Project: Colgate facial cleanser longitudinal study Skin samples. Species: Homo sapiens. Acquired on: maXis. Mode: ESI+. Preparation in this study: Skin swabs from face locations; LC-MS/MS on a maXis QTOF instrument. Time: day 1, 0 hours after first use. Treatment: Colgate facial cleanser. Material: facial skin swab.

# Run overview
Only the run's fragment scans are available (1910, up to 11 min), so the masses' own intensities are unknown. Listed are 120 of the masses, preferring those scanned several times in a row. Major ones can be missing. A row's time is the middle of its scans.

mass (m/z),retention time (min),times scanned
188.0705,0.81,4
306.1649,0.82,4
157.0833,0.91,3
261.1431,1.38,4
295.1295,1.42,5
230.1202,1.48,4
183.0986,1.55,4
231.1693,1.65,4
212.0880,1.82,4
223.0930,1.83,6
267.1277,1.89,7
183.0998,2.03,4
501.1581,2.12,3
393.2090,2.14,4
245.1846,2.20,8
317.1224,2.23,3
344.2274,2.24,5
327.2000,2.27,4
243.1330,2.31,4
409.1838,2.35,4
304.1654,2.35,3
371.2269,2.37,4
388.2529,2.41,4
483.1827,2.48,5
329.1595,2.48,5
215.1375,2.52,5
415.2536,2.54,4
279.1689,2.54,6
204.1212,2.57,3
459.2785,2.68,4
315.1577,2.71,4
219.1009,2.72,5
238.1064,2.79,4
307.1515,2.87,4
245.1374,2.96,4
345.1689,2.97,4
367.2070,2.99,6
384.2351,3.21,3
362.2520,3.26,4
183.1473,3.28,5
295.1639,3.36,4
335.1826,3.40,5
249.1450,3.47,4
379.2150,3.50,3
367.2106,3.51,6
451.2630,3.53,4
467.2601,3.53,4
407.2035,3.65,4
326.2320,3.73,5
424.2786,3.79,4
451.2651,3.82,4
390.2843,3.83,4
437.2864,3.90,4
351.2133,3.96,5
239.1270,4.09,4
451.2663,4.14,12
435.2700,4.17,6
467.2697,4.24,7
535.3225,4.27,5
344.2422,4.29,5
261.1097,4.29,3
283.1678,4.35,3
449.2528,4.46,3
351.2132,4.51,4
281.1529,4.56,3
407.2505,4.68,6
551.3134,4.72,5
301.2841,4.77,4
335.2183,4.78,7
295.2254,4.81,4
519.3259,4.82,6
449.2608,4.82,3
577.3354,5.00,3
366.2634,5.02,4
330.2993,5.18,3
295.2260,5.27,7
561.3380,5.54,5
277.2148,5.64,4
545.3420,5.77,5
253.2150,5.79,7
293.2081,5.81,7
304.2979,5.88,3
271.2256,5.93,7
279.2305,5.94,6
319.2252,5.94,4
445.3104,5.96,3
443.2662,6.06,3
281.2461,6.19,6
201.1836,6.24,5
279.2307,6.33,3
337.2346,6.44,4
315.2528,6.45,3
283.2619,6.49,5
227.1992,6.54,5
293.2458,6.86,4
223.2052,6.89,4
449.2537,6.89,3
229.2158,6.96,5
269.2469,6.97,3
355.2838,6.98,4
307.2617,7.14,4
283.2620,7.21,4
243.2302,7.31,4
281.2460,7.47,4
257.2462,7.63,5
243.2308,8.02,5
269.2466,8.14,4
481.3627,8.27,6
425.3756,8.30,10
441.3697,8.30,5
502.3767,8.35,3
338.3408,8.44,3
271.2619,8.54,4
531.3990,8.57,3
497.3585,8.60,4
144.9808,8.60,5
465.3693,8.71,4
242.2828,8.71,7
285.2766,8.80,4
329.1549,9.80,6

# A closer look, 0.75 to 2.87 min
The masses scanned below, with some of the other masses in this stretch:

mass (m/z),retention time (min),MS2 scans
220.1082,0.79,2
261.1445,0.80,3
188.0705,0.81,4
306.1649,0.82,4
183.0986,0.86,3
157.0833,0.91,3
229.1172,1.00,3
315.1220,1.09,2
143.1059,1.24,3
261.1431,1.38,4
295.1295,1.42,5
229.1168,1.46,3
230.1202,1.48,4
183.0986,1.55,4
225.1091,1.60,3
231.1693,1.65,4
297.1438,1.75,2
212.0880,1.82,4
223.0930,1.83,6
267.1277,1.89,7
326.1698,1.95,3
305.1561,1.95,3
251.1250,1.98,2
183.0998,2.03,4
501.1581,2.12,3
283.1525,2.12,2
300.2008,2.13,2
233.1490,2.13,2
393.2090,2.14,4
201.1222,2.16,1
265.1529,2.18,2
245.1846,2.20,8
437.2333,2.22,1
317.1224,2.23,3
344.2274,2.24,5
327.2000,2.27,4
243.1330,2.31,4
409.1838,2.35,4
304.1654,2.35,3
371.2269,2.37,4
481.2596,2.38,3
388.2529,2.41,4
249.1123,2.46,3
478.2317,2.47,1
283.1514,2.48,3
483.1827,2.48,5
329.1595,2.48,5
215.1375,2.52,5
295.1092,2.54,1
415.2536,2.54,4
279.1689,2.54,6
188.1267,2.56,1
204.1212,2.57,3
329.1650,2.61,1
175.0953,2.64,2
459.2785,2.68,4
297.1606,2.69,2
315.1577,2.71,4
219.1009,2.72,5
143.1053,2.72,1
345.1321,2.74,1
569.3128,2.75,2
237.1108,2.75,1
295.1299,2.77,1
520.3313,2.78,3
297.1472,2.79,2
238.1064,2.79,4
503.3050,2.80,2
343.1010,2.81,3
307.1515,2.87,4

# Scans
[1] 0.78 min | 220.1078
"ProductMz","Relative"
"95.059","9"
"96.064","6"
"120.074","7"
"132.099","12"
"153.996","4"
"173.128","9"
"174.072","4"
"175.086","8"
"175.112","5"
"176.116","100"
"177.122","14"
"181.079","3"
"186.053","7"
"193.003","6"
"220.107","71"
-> Tentative composition C11H14N3O2+. This spectrum alone may not be enough to confirm it.

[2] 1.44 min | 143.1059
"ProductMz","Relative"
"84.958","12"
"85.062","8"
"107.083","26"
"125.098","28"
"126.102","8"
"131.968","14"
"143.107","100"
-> Ion formula C8H15O2+; adduct and structure open. A better scan would help confirm this.

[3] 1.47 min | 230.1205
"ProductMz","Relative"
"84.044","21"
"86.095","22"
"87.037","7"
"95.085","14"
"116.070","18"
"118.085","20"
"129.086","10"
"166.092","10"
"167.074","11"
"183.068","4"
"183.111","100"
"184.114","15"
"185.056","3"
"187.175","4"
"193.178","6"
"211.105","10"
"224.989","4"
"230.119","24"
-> Tentative composition C10H17N2O4+. What was isolated is the M+1 isotope of that ion.

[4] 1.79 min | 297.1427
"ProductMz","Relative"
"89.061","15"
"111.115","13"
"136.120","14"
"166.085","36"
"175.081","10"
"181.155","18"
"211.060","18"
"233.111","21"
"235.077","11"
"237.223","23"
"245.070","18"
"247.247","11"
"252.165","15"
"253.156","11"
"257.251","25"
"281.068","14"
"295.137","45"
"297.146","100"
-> Tentative composition C14H21N2O5+. This spectrum alone may not be enough to confirm it.

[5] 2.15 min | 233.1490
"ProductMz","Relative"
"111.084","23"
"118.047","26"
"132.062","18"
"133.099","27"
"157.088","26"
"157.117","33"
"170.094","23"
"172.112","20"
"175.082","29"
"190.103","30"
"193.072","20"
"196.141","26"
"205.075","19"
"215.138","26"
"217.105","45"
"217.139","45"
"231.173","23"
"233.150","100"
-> Tentative composition C10H21N2O4+. A better scan would help confirm this.

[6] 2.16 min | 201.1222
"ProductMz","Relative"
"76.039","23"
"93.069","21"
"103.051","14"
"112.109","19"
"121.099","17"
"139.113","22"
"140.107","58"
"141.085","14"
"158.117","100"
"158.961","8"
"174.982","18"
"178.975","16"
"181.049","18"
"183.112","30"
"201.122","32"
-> Assigned ions: 183.112 C9H15N2O2+, 158.117 C8H16NO2+, 140.107 C8H14NO+. Ion C9H17N2O3+, likely [M+H]+ of C9H16N2O3; structure open.

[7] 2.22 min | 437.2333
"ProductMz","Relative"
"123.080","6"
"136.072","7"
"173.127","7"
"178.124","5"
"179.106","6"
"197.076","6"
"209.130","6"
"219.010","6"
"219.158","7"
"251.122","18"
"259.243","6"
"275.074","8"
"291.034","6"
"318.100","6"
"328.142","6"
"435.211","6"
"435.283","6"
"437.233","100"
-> Tentative composition C18H38NaO10+. Another ion of the same compound would help confirm this.

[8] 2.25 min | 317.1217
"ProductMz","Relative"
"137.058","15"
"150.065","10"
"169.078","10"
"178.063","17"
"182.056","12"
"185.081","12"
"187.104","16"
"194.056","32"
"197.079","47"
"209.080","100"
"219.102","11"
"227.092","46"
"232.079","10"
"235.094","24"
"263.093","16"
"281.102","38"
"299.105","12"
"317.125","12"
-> Fragment formulas: 281.102 C14H17O6+, 235.094 C13H15O4+, 227.092 C11H15O5+, 209.080 C11H13O4+. Ion C14H21O8+, likely [M+H]+ of C14H20O8; structure open.

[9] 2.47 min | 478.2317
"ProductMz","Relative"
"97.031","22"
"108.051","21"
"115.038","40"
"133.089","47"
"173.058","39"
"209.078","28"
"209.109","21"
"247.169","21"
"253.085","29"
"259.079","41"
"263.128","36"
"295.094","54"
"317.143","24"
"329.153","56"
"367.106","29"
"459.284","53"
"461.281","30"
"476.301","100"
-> Tentative composition C21H36NO11+. A better scan would help confirm this. Some main peaks are unassigned, so the spectrum may be mixed.

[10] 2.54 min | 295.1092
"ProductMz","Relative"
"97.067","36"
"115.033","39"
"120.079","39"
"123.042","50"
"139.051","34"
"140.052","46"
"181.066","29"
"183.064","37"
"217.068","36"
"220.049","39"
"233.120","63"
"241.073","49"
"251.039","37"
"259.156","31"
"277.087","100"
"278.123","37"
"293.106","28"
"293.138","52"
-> No confident match or formula.

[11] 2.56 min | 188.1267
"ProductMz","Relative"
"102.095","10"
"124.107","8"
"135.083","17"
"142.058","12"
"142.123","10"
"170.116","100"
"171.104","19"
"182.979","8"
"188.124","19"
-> Assigned product ions: 170.116 C9H16NO2+, 142.123 C8H16NO+. Ion C9H18NO3+, likely [M+H]+ of C9H17NO3; structure open.
Ranked candidates for C9H17NO3 [M+H]+: Hyacinthacine A4, CC1CCC2C(O)C(O)C(CO)N12 (0.11); other (0.89)

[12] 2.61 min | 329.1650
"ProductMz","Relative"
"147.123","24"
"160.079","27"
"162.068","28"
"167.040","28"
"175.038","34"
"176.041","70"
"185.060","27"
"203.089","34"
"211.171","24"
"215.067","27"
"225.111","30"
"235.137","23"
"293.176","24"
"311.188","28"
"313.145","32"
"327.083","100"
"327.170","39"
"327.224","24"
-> Small ions: 147.123 C5H15N4O+.

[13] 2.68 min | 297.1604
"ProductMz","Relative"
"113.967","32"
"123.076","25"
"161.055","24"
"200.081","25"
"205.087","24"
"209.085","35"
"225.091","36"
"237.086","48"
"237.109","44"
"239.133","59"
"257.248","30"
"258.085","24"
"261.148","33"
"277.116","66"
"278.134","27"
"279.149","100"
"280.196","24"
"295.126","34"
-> Precursor loses H2O to 279.149.

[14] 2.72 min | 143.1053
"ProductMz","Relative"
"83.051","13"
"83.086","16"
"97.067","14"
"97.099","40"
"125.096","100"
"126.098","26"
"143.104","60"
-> Precursor loses H2O to 125.096, CH2O2 to 97.099.

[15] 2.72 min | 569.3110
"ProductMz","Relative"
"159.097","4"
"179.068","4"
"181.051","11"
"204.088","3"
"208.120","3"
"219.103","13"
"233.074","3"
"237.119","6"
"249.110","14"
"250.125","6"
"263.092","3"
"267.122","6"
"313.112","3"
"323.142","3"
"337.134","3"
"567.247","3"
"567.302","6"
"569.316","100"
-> Tentative composition C24H50NaO13+. Another ion of the same compound would help confirm this.

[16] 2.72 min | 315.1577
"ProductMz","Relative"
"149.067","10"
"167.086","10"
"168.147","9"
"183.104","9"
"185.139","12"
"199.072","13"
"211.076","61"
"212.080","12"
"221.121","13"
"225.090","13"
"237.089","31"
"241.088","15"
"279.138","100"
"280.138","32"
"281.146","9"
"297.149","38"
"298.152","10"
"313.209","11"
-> Peaks explained: 297.149 C19H21O3+, 279.138 C19H19O2+, 237.089 C16H13O2+, 225.090 C15H13O2+, 211.076 C14H11O2+, 167.086 C13H11+. Ion C19H23O4+, likely [M+H]+ of C19H22O4; structure open.

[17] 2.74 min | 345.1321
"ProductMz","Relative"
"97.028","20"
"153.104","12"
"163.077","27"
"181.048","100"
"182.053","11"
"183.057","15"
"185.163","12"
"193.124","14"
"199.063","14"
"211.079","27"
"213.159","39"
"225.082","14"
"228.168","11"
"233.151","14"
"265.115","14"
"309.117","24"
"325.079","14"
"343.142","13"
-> Tentative composition C19H21O6+. A better scan would help confirm this. Some main peaks are unassigned, so the spectrum may be mixed.

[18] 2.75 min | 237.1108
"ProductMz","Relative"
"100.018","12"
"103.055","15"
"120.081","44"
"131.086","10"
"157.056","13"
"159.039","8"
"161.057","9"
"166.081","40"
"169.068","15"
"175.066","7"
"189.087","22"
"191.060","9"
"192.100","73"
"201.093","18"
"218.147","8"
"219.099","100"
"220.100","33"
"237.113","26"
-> Precursor loses H2O to 219.099. Small ions: 131.086 C10H11+, 120.081 C8H10N+.

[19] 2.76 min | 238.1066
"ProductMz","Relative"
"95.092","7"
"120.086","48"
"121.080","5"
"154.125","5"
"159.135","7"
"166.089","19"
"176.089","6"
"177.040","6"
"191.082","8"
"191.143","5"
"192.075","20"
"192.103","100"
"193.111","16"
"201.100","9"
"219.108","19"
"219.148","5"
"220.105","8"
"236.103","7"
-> Ion C12H16NO4+, likely [M+H]+ of C12H15NO4; structure open.

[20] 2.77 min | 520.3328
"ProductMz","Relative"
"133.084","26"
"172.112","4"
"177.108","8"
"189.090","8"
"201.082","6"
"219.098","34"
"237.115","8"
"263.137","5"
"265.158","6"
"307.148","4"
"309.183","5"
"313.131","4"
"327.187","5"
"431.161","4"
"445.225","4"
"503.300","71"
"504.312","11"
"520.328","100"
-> Ion formula C22H50NO12+; adduct and structure open. A better scan would help confirm this.

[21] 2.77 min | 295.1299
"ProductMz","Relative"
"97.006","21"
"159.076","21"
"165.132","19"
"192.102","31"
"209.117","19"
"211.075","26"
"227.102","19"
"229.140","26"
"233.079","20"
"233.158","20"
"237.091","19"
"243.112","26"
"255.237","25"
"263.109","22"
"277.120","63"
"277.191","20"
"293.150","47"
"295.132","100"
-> Precursor loses H2O to 277.120.

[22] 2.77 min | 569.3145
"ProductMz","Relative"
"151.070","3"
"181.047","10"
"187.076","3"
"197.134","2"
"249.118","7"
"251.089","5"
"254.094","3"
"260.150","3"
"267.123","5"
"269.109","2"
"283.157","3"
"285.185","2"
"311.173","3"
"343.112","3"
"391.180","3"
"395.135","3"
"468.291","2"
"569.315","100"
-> Tentative composition C24H50NaO13+. Another ion of the same compound would help confirm this.

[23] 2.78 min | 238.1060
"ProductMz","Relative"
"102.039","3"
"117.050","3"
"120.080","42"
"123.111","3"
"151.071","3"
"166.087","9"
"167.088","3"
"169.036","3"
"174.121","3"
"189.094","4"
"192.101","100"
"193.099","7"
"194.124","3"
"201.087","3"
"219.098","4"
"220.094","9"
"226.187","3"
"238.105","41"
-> Tentatively N-lactoyl-phenylalanine, CC(O)C(=O)NC(Cc1ccccc1)C(=O)O (C12H15NO4, [M+H]+). Class: Carboxylic acids and derivatives. A better scan would help confirm this.
Ranked candidates for C12H15NO4 [M+H]+: N-lactoyl-phenylalanine, CC(O)C(=O)NC(Cc1ccccc1)C(=O)O (0.57); 3-hydroxypropionyl phenylalanine, O=C(CCO)NC(Cc1ccccc1)C(=O)O (0.06); other (0.37)

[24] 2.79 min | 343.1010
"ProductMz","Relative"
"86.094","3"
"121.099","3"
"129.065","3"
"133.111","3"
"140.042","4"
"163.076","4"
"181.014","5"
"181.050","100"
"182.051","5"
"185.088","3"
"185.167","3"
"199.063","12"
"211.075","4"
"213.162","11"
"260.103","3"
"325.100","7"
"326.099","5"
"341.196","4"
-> Ion C15H19O9+, likely [M+H]+ of C15H18O9; structure open. A better scan would help confirm this.

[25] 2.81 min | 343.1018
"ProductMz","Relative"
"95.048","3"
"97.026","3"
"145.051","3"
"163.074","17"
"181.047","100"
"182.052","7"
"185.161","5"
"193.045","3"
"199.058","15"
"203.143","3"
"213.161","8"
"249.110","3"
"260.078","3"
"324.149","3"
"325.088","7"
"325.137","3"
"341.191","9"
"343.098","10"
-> Ion formula C15H19O9+; adduct and structure open. A better scan would help confirm this. Some main peaks are unassigned, so the spectrum may be mixed.

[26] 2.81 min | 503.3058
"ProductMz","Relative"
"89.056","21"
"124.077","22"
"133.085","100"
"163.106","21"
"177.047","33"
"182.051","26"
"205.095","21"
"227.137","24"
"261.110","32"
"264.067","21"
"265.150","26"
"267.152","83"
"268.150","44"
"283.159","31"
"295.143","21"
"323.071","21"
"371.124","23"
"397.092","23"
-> Ion formula C22H47O12+; adduct and structure open. A better scan would help confirm this. Some main peaks are unassigned, so the spectrum may be mixed.

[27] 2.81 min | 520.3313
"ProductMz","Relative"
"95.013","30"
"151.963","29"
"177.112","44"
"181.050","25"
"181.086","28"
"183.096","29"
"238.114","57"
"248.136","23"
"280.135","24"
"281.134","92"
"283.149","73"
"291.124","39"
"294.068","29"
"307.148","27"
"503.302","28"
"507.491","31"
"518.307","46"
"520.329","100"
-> Tentative composition C22H50NO12+. A better scan would help confirm this.

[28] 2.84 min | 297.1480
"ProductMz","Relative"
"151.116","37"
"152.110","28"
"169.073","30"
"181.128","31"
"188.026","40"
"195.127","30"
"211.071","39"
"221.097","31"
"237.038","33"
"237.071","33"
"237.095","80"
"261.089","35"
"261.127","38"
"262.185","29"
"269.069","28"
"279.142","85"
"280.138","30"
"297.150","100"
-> Comes out with scan 16, and the two masses fit one molecule, C19H22O4, as [M+H]+ there and [M+H-H2O]+ here. That would make the ion C19H21O3+.

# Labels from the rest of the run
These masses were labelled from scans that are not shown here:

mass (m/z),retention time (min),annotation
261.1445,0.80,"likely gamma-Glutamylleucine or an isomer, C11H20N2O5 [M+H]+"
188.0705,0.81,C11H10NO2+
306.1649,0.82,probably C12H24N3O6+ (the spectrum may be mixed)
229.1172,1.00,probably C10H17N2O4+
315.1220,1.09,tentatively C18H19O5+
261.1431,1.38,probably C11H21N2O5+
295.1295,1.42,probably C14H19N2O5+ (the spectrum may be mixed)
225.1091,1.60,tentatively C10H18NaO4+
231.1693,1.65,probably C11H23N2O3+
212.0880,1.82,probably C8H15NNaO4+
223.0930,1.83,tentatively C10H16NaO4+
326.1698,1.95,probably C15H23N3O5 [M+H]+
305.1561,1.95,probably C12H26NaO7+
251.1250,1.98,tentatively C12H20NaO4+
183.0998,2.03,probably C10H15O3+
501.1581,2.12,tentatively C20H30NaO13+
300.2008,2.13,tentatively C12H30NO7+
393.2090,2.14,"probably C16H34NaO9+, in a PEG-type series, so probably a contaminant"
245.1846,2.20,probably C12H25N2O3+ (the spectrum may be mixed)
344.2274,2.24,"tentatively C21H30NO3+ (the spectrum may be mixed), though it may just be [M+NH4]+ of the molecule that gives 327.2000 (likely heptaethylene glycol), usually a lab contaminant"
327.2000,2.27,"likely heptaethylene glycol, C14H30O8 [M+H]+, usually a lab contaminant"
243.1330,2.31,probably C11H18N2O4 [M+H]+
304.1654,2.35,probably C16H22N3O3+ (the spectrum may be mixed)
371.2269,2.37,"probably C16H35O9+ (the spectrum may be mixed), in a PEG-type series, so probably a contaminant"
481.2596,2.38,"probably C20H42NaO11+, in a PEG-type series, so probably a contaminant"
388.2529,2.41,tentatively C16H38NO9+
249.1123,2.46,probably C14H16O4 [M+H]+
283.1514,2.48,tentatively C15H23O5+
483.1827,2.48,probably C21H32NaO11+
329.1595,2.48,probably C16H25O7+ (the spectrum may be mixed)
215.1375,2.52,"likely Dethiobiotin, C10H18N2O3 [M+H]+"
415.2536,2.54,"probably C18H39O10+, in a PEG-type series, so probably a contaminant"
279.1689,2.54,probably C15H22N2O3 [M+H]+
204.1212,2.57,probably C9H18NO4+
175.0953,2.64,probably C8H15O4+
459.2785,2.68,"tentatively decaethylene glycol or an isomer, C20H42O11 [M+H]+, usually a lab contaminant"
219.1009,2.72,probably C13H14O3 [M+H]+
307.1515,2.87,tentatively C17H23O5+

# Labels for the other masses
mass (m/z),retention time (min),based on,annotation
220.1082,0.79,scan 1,tentatively C11H14N3O2+
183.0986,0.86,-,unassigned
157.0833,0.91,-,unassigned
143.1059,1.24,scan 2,probably C8H15O2+
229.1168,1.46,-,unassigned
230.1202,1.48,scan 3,perhaps an isotope peak of C10H17N2O4+
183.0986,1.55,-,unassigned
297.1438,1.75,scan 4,tentatively C14H21N2O5+
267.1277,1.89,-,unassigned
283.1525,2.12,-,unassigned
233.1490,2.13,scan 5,tentatively C10H21N2O4+
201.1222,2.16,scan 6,probably C9H16N2O3 [M+H]+
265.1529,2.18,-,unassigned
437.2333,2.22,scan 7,"tentatively C18H38NaO10+, in a PEG-type series, so probably a contaminant"
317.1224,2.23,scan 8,probably C14H20O8 [M+H]+
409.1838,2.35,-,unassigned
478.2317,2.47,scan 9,tentatively C21H36NO11+ (the spectrum may be mixed)
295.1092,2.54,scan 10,unassigned
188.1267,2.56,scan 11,probably C9H17NO3 [M+H]+
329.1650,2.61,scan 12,unassigned
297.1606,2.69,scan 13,unassigned
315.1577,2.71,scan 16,probably C19H22O4 [M+H]+
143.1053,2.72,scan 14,unassigned
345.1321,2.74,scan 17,tentatively C19H21O6+ (the spectrum may be mixed)
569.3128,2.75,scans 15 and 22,"tentatively C24H50NaO13+, in a PEG-type series, so probably a contaminant"
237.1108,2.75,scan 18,unassigned
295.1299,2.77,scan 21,unassigned
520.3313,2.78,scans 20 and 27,probably C22H50NO12+
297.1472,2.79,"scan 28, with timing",probably [M+H-H2O]+ of the molecule that gives 315.1577 (C19H22O4)
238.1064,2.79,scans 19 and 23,"tentatively N-lactoyl-phenylalanine, C12H15NO4 [M+H]+"
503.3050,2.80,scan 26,"probably C22H47O12+ (the spectrum may be mixed), in a PEG-type series, so probably a contaminant"
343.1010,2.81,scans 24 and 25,probably C15H18O9 [M+H]+

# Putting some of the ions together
- At 2.71 min, 2 masses probably come from one molecule, C19H22O4: 315.1577 [M+H]+ and 297.1472 [M+H-H2O]+.